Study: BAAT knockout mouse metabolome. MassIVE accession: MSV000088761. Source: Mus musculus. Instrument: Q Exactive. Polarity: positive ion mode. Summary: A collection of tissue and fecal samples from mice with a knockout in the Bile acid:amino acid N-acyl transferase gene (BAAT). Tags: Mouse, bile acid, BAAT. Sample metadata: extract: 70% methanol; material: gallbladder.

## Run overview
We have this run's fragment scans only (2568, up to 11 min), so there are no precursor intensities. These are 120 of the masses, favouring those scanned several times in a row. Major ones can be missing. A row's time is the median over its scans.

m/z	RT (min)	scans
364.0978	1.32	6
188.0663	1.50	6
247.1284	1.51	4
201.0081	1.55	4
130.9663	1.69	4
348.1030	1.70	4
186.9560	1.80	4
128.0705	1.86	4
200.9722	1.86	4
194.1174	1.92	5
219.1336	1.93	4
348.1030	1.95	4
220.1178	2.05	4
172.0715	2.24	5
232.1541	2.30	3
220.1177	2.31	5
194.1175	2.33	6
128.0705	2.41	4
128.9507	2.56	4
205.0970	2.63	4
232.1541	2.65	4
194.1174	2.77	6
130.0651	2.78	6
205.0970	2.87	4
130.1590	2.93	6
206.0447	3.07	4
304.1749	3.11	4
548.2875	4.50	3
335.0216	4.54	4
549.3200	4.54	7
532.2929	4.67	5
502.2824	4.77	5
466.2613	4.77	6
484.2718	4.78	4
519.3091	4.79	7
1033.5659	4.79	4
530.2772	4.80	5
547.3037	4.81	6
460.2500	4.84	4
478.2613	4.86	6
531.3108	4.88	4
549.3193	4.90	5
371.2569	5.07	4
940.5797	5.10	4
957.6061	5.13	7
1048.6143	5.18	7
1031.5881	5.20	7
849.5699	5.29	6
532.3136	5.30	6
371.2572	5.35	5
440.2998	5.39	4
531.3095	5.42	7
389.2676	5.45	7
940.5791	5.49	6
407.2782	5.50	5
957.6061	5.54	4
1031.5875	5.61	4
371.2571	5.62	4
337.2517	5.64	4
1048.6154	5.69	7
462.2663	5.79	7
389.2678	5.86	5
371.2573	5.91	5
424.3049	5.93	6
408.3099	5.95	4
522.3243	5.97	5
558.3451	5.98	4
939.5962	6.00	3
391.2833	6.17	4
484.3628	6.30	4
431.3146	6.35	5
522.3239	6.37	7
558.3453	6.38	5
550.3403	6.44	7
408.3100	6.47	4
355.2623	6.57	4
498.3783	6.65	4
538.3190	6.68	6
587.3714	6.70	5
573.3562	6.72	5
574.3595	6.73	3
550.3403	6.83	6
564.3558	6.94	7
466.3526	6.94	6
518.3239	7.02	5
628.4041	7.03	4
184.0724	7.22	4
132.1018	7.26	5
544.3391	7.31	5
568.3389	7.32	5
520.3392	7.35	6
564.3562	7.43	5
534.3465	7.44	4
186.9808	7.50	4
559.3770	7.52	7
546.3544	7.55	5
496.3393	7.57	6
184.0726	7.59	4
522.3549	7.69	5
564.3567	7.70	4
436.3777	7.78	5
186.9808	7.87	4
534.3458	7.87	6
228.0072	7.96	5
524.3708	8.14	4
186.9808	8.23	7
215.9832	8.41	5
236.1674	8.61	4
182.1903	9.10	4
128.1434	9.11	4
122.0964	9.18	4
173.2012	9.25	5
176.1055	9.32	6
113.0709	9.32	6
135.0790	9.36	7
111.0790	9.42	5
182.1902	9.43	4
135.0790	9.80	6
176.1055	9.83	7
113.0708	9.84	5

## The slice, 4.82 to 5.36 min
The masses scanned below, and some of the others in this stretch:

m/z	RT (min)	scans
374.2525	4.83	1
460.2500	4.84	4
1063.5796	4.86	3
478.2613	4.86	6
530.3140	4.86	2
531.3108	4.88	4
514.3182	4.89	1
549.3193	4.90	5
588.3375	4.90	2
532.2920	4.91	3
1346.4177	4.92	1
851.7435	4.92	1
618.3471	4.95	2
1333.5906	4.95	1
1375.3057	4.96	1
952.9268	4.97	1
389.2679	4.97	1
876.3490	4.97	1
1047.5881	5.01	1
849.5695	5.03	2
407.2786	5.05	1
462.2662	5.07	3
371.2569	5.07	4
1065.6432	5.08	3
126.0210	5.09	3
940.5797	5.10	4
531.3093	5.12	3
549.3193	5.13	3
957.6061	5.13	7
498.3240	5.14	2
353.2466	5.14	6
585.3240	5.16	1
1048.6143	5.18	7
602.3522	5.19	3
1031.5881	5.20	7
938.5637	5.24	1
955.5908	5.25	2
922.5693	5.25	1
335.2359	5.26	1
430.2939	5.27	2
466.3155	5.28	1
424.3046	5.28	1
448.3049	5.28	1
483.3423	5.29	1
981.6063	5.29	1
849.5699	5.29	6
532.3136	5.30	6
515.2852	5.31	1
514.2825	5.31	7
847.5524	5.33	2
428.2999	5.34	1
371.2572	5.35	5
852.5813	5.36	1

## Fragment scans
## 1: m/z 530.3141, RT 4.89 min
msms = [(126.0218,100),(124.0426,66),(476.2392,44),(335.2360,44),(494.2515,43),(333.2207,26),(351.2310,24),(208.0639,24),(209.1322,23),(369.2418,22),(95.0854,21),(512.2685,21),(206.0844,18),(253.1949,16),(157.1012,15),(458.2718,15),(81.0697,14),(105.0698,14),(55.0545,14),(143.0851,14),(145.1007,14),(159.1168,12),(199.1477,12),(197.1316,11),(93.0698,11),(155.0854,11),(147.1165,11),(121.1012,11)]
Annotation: Best ion formula, uncertain: C27H48NO7S+. Likely class: Steroids and steroid derivatives.
Annotated peaks:
458.2718: C27H40NO3S+
369.2418: C24H33O3+
351.2310: C24H31O2+
335.2360: C24H31O+
333.2207: C24H29O+
253.1949: C19H25+
209.1322: C16H17+
208.0639: C7H14NO4S+
206.0844: C8H16NO3S+
199.1477: C15H19+
197.1316: C15H17+
159.1168: C12H15+
157.1012: C12H13+
155.0854: C12H11+
147.1165: C11H15+
145.1007: C11H13+
143.0851: C11H11+
126.0218: C2H8NO3S+
124.0426: C3H10NO2S+
121.1012: C9H13+
105.0698: C8H9+
95.0854: C7H11+
93.0698: C7H9+
81.0697: C6H9+
55.0545: C4H7+

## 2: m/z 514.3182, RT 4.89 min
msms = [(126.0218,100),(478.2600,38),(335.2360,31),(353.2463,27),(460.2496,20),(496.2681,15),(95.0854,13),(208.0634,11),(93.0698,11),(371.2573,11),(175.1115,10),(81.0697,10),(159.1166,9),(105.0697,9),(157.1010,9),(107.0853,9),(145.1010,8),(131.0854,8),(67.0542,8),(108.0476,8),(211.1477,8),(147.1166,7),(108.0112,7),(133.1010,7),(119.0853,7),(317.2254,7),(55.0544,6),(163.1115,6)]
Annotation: Best ion formula, uncertain: C27H48NO6S+. Likely class: Steroids and steroid derivatives.
Annotated peaks:
371.2573: C24H35O3+
353.2463: C24H33O2+
335.2360: C24H31O+
317.2254: C24H29+
211.1477: C16H19+
208.0634: C7H14NO4S+
175.1115: C12H15O+
163.1115: C11H15O+
159.1166: C12H15+
157.1010: C12H13+
147.1166: C11H15+
145.1010: C11H13+
131.0854: C10H11+
126.0218: C2H8NO3S+
119.0853: C9H11+
108.0476: C3H10NOS+
108.0112: C2H6NO2S+
107.0853: C8H11+
105.0697: C8H9+
95.0854: C7H11+
93.0698: C7H9+
81.0697: C6H9+
67.0542: C5H7+
55.0544: C4H7+
Candidates for C27H47NO6S [M+H]+, with the chance of each:
CC(CCC(=O)NCCS(=O)(=O)O)C1CCC2C3C(CCC12C)C1(C)CCC(O)CC1CC3(C)O 0.25
CC(CCC(=O)NCCS(=O)(=O)O)C1CCC2C3CCC4CC(O)CC(C)C4(C)C3CC(O)C12C 0.06
CC(CCC(=O)NCCS(=O)(=O)O)C1CCC2C3C(O)C(C)C4CC(O)CCC4(C)C3CCC12C 0.06
CC(CCC(=O)NCCS(=O)(=O)O)C1CCC2C3C(O)CC4(C)CC(O)CCC4(C)C3CCC12C 0.04
other 0.59

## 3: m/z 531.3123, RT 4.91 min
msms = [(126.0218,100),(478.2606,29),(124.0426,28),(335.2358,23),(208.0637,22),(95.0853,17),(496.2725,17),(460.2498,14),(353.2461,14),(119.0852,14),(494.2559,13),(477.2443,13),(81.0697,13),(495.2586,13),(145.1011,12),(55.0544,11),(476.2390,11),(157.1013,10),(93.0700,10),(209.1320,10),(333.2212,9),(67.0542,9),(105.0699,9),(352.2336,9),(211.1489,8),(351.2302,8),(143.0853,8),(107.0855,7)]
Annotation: Likely formula C26H43NO7S ([M+NH4]+, ion C26H47N2O7S+). Likely class: Steroids and steroid derivatives.
Annotated peaks:
496.2725: C26H42NO6S+
478.2606: C26H40NO5S+
460.2498: C26H38NO4S+
352.2336: C16H34NO7+
208.0637: C7H14NO4S+
157.1013: C12H13+
145.1011: C11H13+
143.0853: C11H11+
126.0218: C2H8NO3S+
124.0426: C3H10NO2S+
119.0852: C9H11+
107.0855: C8H11+
105.0699: C8H9+
95.0853: C7H11+
93.0700: C7H9+
81.0697: C6H9+
67.0542: C5H7+
55.0544: C4H7+

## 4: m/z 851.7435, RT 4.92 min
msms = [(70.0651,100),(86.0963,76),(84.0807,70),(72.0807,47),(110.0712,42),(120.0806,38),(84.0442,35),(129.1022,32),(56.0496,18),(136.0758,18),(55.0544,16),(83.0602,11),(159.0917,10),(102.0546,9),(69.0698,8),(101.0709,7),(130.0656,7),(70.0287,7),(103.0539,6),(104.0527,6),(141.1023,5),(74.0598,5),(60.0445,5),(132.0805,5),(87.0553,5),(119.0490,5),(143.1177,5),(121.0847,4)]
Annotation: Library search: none. Formula: undetermined. By mass alone: 159.0917 C10H11N2+, 141.1023 C7H13N2O+, 136.0758 C8H10NO+, 132.0805 C9H10N+, 130.0656 C9H8N+, 129.1022 C6H13N2O+, 120.0806 C8H10N+, 110.0712 C5H8N3+, 103.0539 C8H7+, 102.0546 C4H8NO2+, 101.0709 C4H9N2O+, 87.0553 C3H7N2O+, 86.0963 C5H12N+, 84.0807 C5H10N+, 84.0442 C4H6NO+, 83.0602 C4H7N2+, 74.0598 C3H8NO+, 72.0807 C4H10N+, 70.0651 C4H8N+, 70.0287 C3H4NO+, 69.0698 C5H9+, 60.0445 C2H6NO+, 56.0496 C3H6N+, 55.0544 C4H7+. Often a marker: 136.0758 (tyrosine immonium), 120.0806 (phenylalanine immonium), 110.0712 (histidine immonium); isomers are possible.

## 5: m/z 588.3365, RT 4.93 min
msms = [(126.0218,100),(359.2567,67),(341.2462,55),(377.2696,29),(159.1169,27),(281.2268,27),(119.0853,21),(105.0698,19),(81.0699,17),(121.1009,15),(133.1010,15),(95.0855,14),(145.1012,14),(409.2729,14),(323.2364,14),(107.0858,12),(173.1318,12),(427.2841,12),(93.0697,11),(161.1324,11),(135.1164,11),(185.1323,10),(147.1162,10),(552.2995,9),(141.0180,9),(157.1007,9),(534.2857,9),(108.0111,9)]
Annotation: Likely formula C29H46O11 ([M+NH4]+, ion C29H50NO11+).
Annotated peaks:
427.2841: C27H39O4+
409.2729: C27H37O3+
377.2696: C23H37O4+
359.2567: C23H35O3+
323.2364: C23H31O+
281.2268: C21H29+
185.1323: C14H17+
173.1318: C13H17+
161.1324: C12H17+
159.1169: C12H15+
157.1007: C12H13+
147.1162: C11H15+
145.1012: C11H13+
141.0180: C6H5O4+
135.1164: C10H15+
121.1009: C9H13+
119.0853: C9H11+
107.0858: C8H11+
105.0698: C8H9+
95.0855: C7H11+
93.0697: C7H9+
81.0699: C6H9+

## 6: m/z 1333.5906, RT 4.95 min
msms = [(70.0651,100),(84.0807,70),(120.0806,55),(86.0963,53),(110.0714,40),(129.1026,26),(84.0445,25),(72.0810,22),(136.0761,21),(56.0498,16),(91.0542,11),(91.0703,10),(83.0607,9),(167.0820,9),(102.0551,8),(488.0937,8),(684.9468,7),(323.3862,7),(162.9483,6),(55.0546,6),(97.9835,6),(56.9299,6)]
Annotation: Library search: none. Formula: undetermined. By mass alone: 136.0761 C8H10NO+, 129.1026 C6H13N2O+, 120.0806 C8H10N+, 110.0714 C5H8N3+, 102.0551 C4H8NO2+, 91.0542 C7H7+, 86.0963 C5H12N+, 84.0807 C5H10N+, 84.0445 C4H6NO+, 83.0607 C4H7N2+, 72.0810 C4H10N+, 70.0651 C4H8N+, 56.0498 C3H6N+, 55.0546 C4H7+. Often a marker: 136.0761 (tyrosine immonium), 120.0806 (phenylalanine immonium), 110.0714 (histidine immonium); isomers are possible.

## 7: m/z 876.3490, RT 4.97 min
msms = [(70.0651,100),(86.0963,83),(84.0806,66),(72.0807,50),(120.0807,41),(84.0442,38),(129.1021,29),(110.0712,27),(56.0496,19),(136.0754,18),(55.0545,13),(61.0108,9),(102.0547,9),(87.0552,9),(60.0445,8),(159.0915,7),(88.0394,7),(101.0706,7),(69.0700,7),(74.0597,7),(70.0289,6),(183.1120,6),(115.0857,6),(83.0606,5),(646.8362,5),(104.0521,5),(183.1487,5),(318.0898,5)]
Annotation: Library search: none. Formula: undetermined. By mass alone: 159.0915 C10H11N2+, 136.0754 C8H10NO+, 129.1021 C6H13N2O+, 120.0807 C8H10N+, 110.0712 C5H8N3+, 102.0547 C4H8NO2+, 101.0706 C4H9N2O+, 88.0394 C3H6NO2+, 87.0552 C3H7N2O+, 86.0963 C5H12N+, 84.0806 C5H10N+, 84.0442 C4H6NO+, 83.0606 C4H7N2+, 74.0597 C3H8NO+, 72.0807 C4H10N+, 70.0651 C4H8N+, 70.0289 C3H4NO+, 69.0700 C5H9+, 60.0445 C2H6NO+, 56.0496 C3H6N+, 55.0545 C4H7+. Often a marker: 136.0754 (tyrosine immonium), 120.0807 (phenylalanine immonium), 110.0712 (histidine immonium); isomers are possible.

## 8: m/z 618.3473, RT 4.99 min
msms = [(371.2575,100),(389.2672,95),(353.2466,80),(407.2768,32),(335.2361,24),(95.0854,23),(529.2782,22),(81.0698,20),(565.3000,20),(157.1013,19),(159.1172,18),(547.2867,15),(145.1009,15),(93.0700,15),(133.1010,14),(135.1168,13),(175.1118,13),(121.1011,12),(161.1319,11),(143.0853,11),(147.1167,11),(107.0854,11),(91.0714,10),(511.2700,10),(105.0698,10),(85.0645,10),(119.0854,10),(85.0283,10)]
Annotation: Likely formula C30H48O12 ([M+NH4]+, ion C30H52NO12+). Likely class: Steroids and steroid derivatives.
Annotated peaks:
565.3000: C30H45O10+
529.2782: C30H41O8+
389.2672: C24H37O4+
335.2361: C24H31O+
175.1118: C12H15O+
161.1319: C12H17+
159.1172: C12H15+
157.1013: C12H13+
147.1167: C11H15+
145.1009: C11H13+
143.0853: C11H11+
135.1168: C10H15+
121.1011: C9H13+
119.0854: C9H11+
107.0854: C8H11+
105.0698: C8H9+
95.0854: C7H11+
93.0700: C7H9+
85.0645: C5H9O+
85.0283: C4H5O2+
81.0698: C6H9+

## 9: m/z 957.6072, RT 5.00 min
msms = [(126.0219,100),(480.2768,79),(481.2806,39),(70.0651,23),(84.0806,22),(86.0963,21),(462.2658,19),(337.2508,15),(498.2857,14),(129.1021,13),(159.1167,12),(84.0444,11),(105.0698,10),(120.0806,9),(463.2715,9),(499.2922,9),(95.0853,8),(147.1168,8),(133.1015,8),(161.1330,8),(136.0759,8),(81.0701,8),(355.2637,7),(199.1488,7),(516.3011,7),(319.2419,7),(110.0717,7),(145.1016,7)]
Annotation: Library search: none. Formula: undetermined. By mass alone: 161.1330 C12H17+, 159.1167 C12H15+, 147.1168 C11H15+, 145.1016 C11H13+, 136.0759 C8H10NO+, 129.1021 C6H13N2O+, 120.0806 C8H10N+, 105.0698 C8H9+, 95.0853 C7H11+, 86.0963 C5H12N+, 84.0806 C5H10N+, 84.0444 C4H6NO+, 81.0701 C6H9+, 70.0651 C4H8N+. Often a marker: 86.0963 (leucine or isoleucine immonium), 84.0806 (lysine or pipecolate immonium), 70.0651 (proline immonium); isomers are possible.

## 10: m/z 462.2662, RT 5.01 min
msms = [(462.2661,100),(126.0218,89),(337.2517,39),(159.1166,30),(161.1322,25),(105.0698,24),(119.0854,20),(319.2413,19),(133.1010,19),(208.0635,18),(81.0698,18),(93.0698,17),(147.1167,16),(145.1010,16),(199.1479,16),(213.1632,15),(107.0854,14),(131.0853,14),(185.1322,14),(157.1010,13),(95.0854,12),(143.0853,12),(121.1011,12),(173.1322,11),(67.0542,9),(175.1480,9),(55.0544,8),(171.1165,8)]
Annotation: Best ion formula, uncertain: C26H40NO4S+. May be an in-source fragment.
Annotated peaks:
462.2661: precursor
337.2517: C24H33O+
319.2413: C24H31+
213.1632: C16H21+
208.0635: C7H14NO4S+
199.1479: C15H19+
185.1322: C14H17+
175.1480: C13H19+
173.1322: C13H17+
171.1165: C13H15+
161.1322: C12H17+
159.1166: C12H15+
157.1010: C12H13+
147.1167: C11H15+
145.1010: C11H13+
143.0853: C11H11+
131.0853: C10H11+
126.0218: C2H8NO3S+
121.1011: C9H13+
119.0854: C9H11+
107.0854: C8H11+
105.0698: C8H9+
95.0854: C7H11+
93.0698: C7H9+
81.0698: C6H9+
67.0542: C5H7+
55.0544: C4H7+

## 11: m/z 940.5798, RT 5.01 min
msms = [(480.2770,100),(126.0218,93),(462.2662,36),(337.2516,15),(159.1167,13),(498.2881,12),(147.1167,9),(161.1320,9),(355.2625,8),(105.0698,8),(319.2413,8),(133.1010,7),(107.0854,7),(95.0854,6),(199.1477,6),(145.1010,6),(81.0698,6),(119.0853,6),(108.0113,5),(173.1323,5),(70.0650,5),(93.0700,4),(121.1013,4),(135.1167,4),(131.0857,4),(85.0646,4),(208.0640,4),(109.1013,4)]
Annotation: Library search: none. Formula: undetermined. By mass alone: 173.1323 C13H17+, 161.1320 C12H17+, 159.1167 C12H15+, 147.1167 C11H15+, 145.1010 C11H13+, 119.0853 C9H11+, 107.0854 C8H11+, 105.0698 C8H9+, 95.0854 C7H11+, 81.0698 C6H9+.

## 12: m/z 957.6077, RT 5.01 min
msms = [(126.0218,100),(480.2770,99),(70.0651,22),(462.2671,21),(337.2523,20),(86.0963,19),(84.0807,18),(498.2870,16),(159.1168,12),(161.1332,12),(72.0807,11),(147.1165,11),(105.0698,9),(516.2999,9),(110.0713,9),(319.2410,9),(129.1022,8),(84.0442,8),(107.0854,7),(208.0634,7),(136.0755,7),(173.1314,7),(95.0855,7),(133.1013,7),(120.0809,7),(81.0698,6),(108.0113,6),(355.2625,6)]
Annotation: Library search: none. Formula: undetermined. By mass alone: 159.1168 C12H15+, 147.1165 C11H15+, 136.0755 C8H10NO+, 129.1022 C6H13N2O+, 120.0809 C8H10N+, 110.0713 C5H8N3+, 107.0854 C8H11+, 105.0698 C8H9+, 95.0855 C7H11+, 86.0963 C5H12N+, 84.0807 C5H10N+, 84.0442 C4H6NO+, 81.0698 C6H9+, 72.0807 C4H10N+, 70.0651 C4H8N+. Often a marker: 86.0963 (leucine or isoleucine immonium), 84.0807 (lysine or pipecolate immonium), 70.0651 (proline immonium); isomers are possible.

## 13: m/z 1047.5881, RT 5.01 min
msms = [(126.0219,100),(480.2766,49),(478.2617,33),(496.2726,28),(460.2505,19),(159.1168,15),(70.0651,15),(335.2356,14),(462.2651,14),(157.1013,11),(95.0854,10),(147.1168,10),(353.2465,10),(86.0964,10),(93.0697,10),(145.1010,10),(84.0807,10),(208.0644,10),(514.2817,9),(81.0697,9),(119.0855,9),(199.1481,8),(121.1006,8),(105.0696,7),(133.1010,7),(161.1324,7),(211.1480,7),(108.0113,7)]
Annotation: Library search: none. Formula: undetermined. By mass alone: 161.1324 C12H17+, 159.1168 C12H15+, 157.1013 C12H13+, 147.1168 C11H15+, 145.1010 C11H13+, 121.1006 C9H13+, 119.0855 C9H11+, 105.0696 C8H9+, 95.0854 C7H11+, 93.0697 C7H9+, 86.0964 C5H12N+, 84.0807 C5H10N+, 81.0697 C6H9+, 70.0651 C4H8N+. Often a marker: 70.0651 (proline immonium); isomers are possible.

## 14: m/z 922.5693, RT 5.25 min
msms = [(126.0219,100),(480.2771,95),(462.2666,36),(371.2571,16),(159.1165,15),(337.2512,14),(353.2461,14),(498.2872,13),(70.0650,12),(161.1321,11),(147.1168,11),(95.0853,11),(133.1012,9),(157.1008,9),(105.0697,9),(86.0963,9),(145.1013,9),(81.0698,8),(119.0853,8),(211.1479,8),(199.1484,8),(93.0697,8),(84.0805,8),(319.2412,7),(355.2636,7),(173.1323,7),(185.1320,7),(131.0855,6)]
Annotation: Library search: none. Formula: undetermined. By mass alone: 173.1323 C13H17+, 161.1321 C12H17+, 159.1165 C12H15+, 157.1008 C12H13+, 147.1168 C11H15+, 145.1013 C11H13+, 131.0855 C10H11+, 119.0853 C9H11+, 105.0697 C8H9+, 95.0853 C7H11+, 93.0697 C7H9+, 86.0963 C5H12N+, 84.0805 C5H10N+, 81.0698 C6H9+, 70.0650 C4H8N+.

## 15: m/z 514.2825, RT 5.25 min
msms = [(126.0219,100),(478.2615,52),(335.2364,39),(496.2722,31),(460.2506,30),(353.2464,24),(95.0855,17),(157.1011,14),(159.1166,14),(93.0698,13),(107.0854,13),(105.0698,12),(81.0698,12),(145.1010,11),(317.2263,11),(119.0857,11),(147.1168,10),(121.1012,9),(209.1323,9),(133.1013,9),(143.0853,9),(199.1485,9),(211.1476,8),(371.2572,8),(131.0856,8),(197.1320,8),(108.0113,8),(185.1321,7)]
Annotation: Composition C26H44NO7S+; not identified further. Likely class: Steroids and steroid derivatives.
Annotated peaks:
496.2722: C26H42NO6S+
478.2615: C26H40NO5S+
460.2506: C26H38NO4S+
371.2572: C24H35O3+
353.2464: C24H33O2+
335.2364: C24H31O+
317.2263: C24H29+
211.1476: C16H19+
209.1323: C16H17+
199.1485: C15H19+
197.1320: C15H17+
185.1321: C14H17+
159.1166: C12H15+
157.1011: C12H13+
147.1168: C11H15+
145.1010: C11H13+
143.0853: C11H11+
131.0856: C10H11+
126.0219: C2H8NO3S+
121.1012: C9H13+
119.0857: C9H11+
108.0113: C2H6NO2S+
107.0854: C8H11+
105.0698: C8H9+
95.0855: C7H11+
93.0698: C7H9+
81.0698: C6H9+

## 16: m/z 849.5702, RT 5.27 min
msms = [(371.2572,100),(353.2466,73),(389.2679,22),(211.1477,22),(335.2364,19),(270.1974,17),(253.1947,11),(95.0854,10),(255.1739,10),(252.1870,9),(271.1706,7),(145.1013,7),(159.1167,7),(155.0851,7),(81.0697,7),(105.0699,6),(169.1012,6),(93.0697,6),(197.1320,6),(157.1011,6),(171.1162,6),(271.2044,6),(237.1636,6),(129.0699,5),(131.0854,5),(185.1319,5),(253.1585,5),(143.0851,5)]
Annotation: Composition C48H81O12+; not identified further. Likely class: Steroids and steroid derivatives.
Annotated peaks:
389.2679: C24H37O4+
371.2572: C24H35O3+
353.2466: C24H33O2+
335.2364: C24H31O+
271.2044: C19H27O+
270.1974: C19H26O+•
255.1739: C18H23O+
253.1947: C19H25+
253.1585: C18H21O+
237.1636: C18H21+
211.1477: C16H19+
197.1320: C15H17+
185.1319: C14H17+
171.1162: C13H15+
169.1012: C13H13+
159.1167: C12H15+
157.1011: C12H13+
155.0851: C12H11+
145.1013: C11H13+
143.0851: C11H11+
131.0854: C10H11+
129.0699: C10H9+
105.0699: C8H9+
95.0854: C7H11+
93.0697: C7H9+
81.0697: C6H9+

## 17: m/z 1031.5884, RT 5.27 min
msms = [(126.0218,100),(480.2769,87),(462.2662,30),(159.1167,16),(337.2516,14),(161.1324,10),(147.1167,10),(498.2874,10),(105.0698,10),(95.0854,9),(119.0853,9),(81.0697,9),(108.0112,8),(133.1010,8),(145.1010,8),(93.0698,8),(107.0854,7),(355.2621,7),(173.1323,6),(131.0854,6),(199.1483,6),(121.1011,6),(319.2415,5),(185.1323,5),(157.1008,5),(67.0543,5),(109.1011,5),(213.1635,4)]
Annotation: Composition C52H91N2O14S2+; not identified further. Likely class: Steroids and steroid derivatives.
Annotated peaks:
462.2662: C26H40NO4S+
355.2621: C24H35O2+
213.1635: C16H21+
199.1483: C15H19+
185.1323: C14H17+
173.1323: C13H17+
161.1324: C12H17+
159.1167: C12H15+
157.1008: C12H13+
147.1167: C11H15+
145.1010: C11H13+
131.0854: C10H11+
126.0218: C2H8NO3S+
121.1011: C9H13+
119.0853: C9H11+
109.1011: C8H13+
108.0112: C2H6NO2S+
107.0854: C8H11+
105.0698: C8H9+
95.0854: C7H11+
93.0698: C7H9+
81.0697: C6H9+
67.0543: C5H7+

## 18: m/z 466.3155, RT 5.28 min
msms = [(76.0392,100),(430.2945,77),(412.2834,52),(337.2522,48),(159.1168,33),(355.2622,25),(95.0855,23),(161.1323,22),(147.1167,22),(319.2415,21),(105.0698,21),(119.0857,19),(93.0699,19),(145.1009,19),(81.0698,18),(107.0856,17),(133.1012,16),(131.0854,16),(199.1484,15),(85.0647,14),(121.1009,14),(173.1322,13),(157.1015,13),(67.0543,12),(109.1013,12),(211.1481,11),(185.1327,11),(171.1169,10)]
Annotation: Putatively glycocholic acid (C26H43NO6, [M+H]+): C(CC(C)C1CCC2C3C(O)CC4CC(O)CCC4(C)C3CC(O)C12C)C(=O)NCC(=O)O Alternative with the same formula: glycohyocholic acid (CC(CCC(=O)NCC(=O)O)C1CCC2C3C(O)C(O)C4CC(O)CCC4(C)C3CCC12C). (Steroids and steroid derivatives).
Annotated peaks:
430.2945: C26H40NO4+
412.2834: C26H38NO3+
337.2522: C24H33O+
319.2415: C24H31+
211.1481: C16H19+
199.1484: C15H19+
185.1327: C14H17+
173.1322: C13H17+
171.1169: C13H15+
161.1323: C12H17+
159.1168: C12H15+
157.1015: C12H13+
147.1167: C11H15+
145.1009: C11H13+
131.0854: C10H11+
121.1009: C9H13+
119.0857: C9H11+
109.1013: C8H13+
107.0856: C8H11+
105.0698: C8H9+
95.0855: C7H11+
93.0699: C7H9+
85.0647: C5H9O+
81.0698: C6H9+
76.0392: C2H6NO2+
67.0543: C5H7+

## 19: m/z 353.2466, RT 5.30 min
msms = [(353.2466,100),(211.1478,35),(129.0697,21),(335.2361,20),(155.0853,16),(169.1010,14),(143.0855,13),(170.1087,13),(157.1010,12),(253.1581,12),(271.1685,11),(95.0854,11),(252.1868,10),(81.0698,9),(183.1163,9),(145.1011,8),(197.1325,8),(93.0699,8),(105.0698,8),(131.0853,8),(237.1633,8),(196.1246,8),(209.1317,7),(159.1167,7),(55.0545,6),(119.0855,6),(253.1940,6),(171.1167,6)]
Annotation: Composition C24H33O2+; not identified further. Likely class: Steroids and steroid derivatives. May be an in-source fragment.
Annotated peaks:
353.2466: precursor
335.2361: C24H31O+
271.1685: C18H23O2+
253.1940: C19H25+
253.1581: C18H21O+
252.1868: C19H24+•
237.1633: C18H21+
211.1478: C16H19+
209.1317: C16H17+
197.1325: C15H17+
196.1246: C15H16+•
183.1163: C14H15+
171.1167: C13H15+
170.1087: C13H14+•
169.1010: C13H13+
159.1167: C12H15+
157.1010: C12H13+
155.0853: C12H11+
145.1011: C11H13+
143.0855: C11H11+
131.0853: C10H11+
129.0697: C10H9+
119.0855: C9H11+
105.0698: C8H9+
95.0854: C7H11+
93.0699: C7H9+
81.0698: C6H9+
55.0545: C4H7+

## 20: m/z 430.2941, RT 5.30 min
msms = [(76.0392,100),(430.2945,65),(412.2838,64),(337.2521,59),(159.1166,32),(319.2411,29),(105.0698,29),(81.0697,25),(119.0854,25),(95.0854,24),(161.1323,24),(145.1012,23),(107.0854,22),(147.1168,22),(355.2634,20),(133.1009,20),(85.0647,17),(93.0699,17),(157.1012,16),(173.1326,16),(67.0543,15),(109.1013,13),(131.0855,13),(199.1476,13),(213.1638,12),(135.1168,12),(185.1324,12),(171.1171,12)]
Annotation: Comes out with scan 18, and the two masses fit one molecule, C26H43NO6, as [M+H]+ there and [M+H-2H2O]+ here. The ion is then C26H40NO4+.
Annotated peaks:
430.2945: precursor
412.2838: C26H38NO3+
355.2634: C24H35O2+
337.2521: C24H33O+
319.2411: C24H31+
213.1638: C16H21+
199.1476: C15H19+
185.1324: C14H17+
173.1326: C13H17+
171.1171: C13H15+
161.1323: C12H17+
159.1166: C12H15+
157.1012: C12H13+
147.1168: C11H15+
145.1012: C11H13+
135.1168: C10H15+
131.0855: C10H11+
119.0854: C9H11+
109.1013: C8H13+
107.0854: C8H11+
105.0698: C8H9+
95.0854: C7H11+
93.0699: C7H9+
85.0647: C5H9O+
81.0697: C6H9+
76.0392: C2H6NO2+
67.0543: C5H7+

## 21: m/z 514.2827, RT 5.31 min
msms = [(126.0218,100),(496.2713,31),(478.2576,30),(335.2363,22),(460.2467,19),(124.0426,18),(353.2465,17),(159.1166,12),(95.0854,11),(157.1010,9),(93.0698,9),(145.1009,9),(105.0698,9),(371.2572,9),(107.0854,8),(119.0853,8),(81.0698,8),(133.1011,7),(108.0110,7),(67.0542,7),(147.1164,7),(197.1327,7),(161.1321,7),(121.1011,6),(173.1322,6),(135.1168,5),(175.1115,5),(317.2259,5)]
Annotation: Likely formula C26H43NO7S ([M+H]+, ion C26H44NO7S+). Likely class: Steroids and steroid derivatives.
Annotated peaks:
496.2713: C26H42NO6S+
460.2467: C23H40O7S+•
371.2572: C24H35O3+
353.2465: C24H33O2+
335.2363: C24H31O+
317.2259: C24H29+
197.1327: C15H17+
175.1115: C12H15O+
173.1322: C13H17+
161.1321: C12H17+
159.1166: C12H15+
157.1010: C12H13+
147.1164: C11H15+
145.1009: C11H13+
135.1168: C10H15+
126.0218: C2H8NO3S+
124.0426: C3H10NO2S+
121.1011: C9H13+
119.0853: C9H11+
108.0110: C2H6NO2S+
107.0854: C8H11+
105.0698: C8H9+
95.0854: C7H11+
93.0698: C7H9+
81.0698: C6H9+
67.0542: C5H7+
Candidates for C26H43NO7S [M+H]+, with the chance of each:
7-oxo-taurodeoxycholate, CC(CCC(=O)NCCS(=O)(=O)O)C1CCC2C3C(=O)CC4CC(O)CCC4(C)C3CC(O)C12C 0.07
CC(CCC(=O)NCCS(=O)(=O)O)C1CCC2C3C(=O)C(O)C4CC(O)CCC4(C)C3CCC12C (in silico) 0.06
other 0.87

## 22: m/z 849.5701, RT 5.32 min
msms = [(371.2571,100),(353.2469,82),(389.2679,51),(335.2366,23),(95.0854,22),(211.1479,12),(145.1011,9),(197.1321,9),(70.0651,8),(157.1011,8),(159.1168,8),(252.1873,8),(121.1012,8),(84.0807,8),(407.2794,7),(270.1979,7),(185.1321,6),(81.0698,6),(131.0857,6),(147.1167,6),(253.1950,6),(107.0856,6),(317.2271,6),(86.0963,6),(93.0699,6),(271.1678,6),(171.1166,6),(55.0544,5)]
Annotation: Composition C48H81O12+; not identified further. Likely class: Steroids and steroid derivatives.
Annotated peaks:
407.2794: C24H39O5+
389.2679: C24H37O4+
371.2571: C24H35O3+
353.2469: C24H33O2+
335.2366: C24H31O+
317.2271: C24H29+
271.1678: C18H23O2+
253.1950: C19H25+
211.1479: C16H19+
197.1321: C15H17+
185.1321: C14H17+
171.1166: C13H15+
159.1168: C12H15+
157.1011: C12H13+
147.1167: C11H15+
145.1011: C11H13+
131.0857: C10H11+
121.1012: C9H13+
107.0856: C8H11+
95.0854: C7H11+
93.0699: C7H9+
81.0698: C6H9+
55.0544: C4H7+

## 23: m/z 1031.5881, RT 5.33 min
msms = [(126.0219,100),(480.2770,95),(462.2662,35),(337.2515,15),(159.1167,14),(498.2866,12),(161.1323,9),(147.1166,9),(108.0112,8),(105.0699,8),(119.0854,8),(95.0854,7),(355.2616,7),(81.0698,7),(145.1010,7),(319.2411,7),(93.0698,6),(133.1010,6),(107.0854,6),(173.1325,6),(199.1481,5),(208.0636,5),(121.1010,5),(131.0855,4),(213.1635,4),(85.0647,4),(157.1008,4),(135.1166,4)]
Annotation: Composition C52H91N2O14S2+; not identified further. Likely class: Steroids and steroid derivatives.
Annotated peaks:
480.2770: C26H42NO5S+
462.2662: C26H40NO4S+
355.2616: C24H35O2+
213.1635: C16H21+
208.0636: C7H14NO4S+
199.1481: C15H19+
173.1325: C13H17+
161.1323: C12H17+
159.1167: C12H15+
157.1008: C12H13+
147.1166: C11H15+
145.1010: C11H13+
135.1166: C10H15+
131.0855: C10H11+
126.0219: C2H8NO3S+
121.1010: C9H13+
119.0854: C9H11+
108.0112: C2H6NO2S+
107.0854: C8H11+
105.0699: C8H9+
95.0854: C7H11+
93.0698: C7H9+
85.0647: C5H9O+
81.0698: C6H9+

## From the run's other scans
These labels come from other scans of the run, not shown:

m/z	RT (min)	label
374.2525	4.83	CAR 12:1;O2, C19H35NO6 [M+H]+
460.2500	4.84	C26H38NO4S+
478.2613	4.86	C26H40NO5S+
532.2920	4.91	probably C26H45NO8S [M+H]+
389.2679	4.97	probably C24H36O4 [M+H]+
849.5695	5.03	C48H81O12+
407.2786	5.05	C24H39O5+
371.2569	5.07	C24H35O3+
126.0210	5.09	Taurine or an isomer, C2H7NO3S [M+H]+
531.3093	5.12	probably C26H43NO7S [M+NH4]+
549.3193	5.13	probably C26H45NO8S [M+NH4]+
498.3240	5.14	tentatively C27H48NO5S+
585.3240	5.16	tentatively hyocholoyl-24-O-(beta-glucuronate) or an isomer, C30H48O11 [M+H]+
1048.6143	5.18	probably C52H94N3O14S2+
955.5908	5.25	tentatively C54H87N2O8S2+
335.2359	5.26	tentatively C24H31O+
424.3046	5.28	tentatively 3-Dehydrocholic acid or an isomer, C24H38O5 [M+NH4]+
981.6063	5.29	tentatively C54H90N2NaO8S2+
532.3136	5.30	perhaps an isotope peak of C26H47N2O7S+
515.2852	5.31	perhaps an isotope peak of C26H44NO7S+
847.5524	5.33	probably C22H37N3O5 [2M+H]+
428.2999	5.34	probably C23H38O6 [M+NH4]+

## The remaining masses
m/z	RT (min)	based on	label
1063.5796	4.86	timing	probably [2M+H]+ of the molecule that gives 532.2920 (C26H45NO8S)
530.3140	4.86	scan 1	tentatively C27H48NO7S+
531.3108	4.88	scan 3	probably C26H43NO7S [M+NH4]+
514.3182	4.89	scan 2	tentatively C27H48NO6S+
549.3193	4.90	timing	probably [M+NH4]+ of the molecule that gives 532.2920 (C26H45NO8S)
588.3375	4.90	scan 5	probably C29H46O11 [M+NH4]+
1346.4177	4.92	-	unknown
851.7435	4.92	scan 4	unknown
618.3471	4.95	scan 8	probably C30H48O12 [M+NH4]+
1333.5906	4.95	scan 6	unknown
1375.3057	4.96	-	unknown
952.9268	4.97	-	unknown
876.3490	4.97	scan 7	unknown
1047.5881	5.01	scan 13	unknown
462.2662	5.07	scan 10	tentatively C26H40NO4S+
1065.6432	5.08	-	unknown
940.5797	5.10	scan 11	unknown
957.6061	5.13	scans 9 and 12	unknown
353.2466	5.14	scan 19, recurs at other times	C24H33O2+ (perhaps background, or a peak's tail)
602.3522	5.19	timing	probably [M+NH4]+ of the molecule that gives 585.3240 (tentatively hyocholoyl-24-O-(beta-glucuronate) or an isomer)
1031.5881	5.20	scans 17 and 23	C52H91N2O14S2+
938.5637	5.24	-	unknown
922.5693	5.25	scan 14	unknown
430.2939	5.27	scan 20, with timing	probably [M+H-2H2O]+ of the molecule that gives 466.3155 (putatively glycocholic acid or an isomer)
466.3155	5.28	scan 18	putatively glycocholic acid or an isomer, C26H43NO6 [M+H]+
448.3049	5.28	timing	probably [M+H-H2O]+ of the molecule that gives 466.3155 (putatively glycocholic acid or an isomer)
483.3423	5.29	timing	probably [M+NH4]+ of the molecule that gives 466.3155 (putatively glycocholic acid or an isomer)
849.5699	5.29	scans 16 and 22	C48H81O12+
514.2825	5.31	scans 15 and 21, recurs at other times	probably C26H43NO7S [M+H]+ (perhaps background, or a peak's tail)
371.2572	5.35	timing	probably [M+H-2H2O]+ of the molecule that gives 424.3046 (tentatively 3-Dehydrocholic acid or an isomer)
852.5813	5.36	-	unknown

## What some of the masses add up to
- At 4.91 min, 3 masses probably come from one molecule, C26H45NO8S: 532.2920 [M+H]+, 549.3193 [M+NH4]+ and 1063.5796 [2M+H]+.
- At 5.16 min, 2 masses probably come from one molecule, tentatively hyocholoyl-24-O-(beta-glucuronate) or an isomer (C30H48O11): 585.3240 [M+H]+ and 602.3522 [M+NH4]+.
- At 5.28 min, 4 masses probably come from one molecule, putatively glycocholic acid or an isomer (C26H43NO6): 466.3155 [M+H]+, 483.3423 [M+NH4]+, 448.3049 [M+H-H2O]+ and 430.2939 [M+H-2H2O]+.
- At 5.28 min, 2 masses probably come from one molecule, tentatively 3-Dehydrocholic acid or an isomer (C24H38O5): 424.3046 [M+NH4]+ and 371.2572 [M+H-2H2O]+.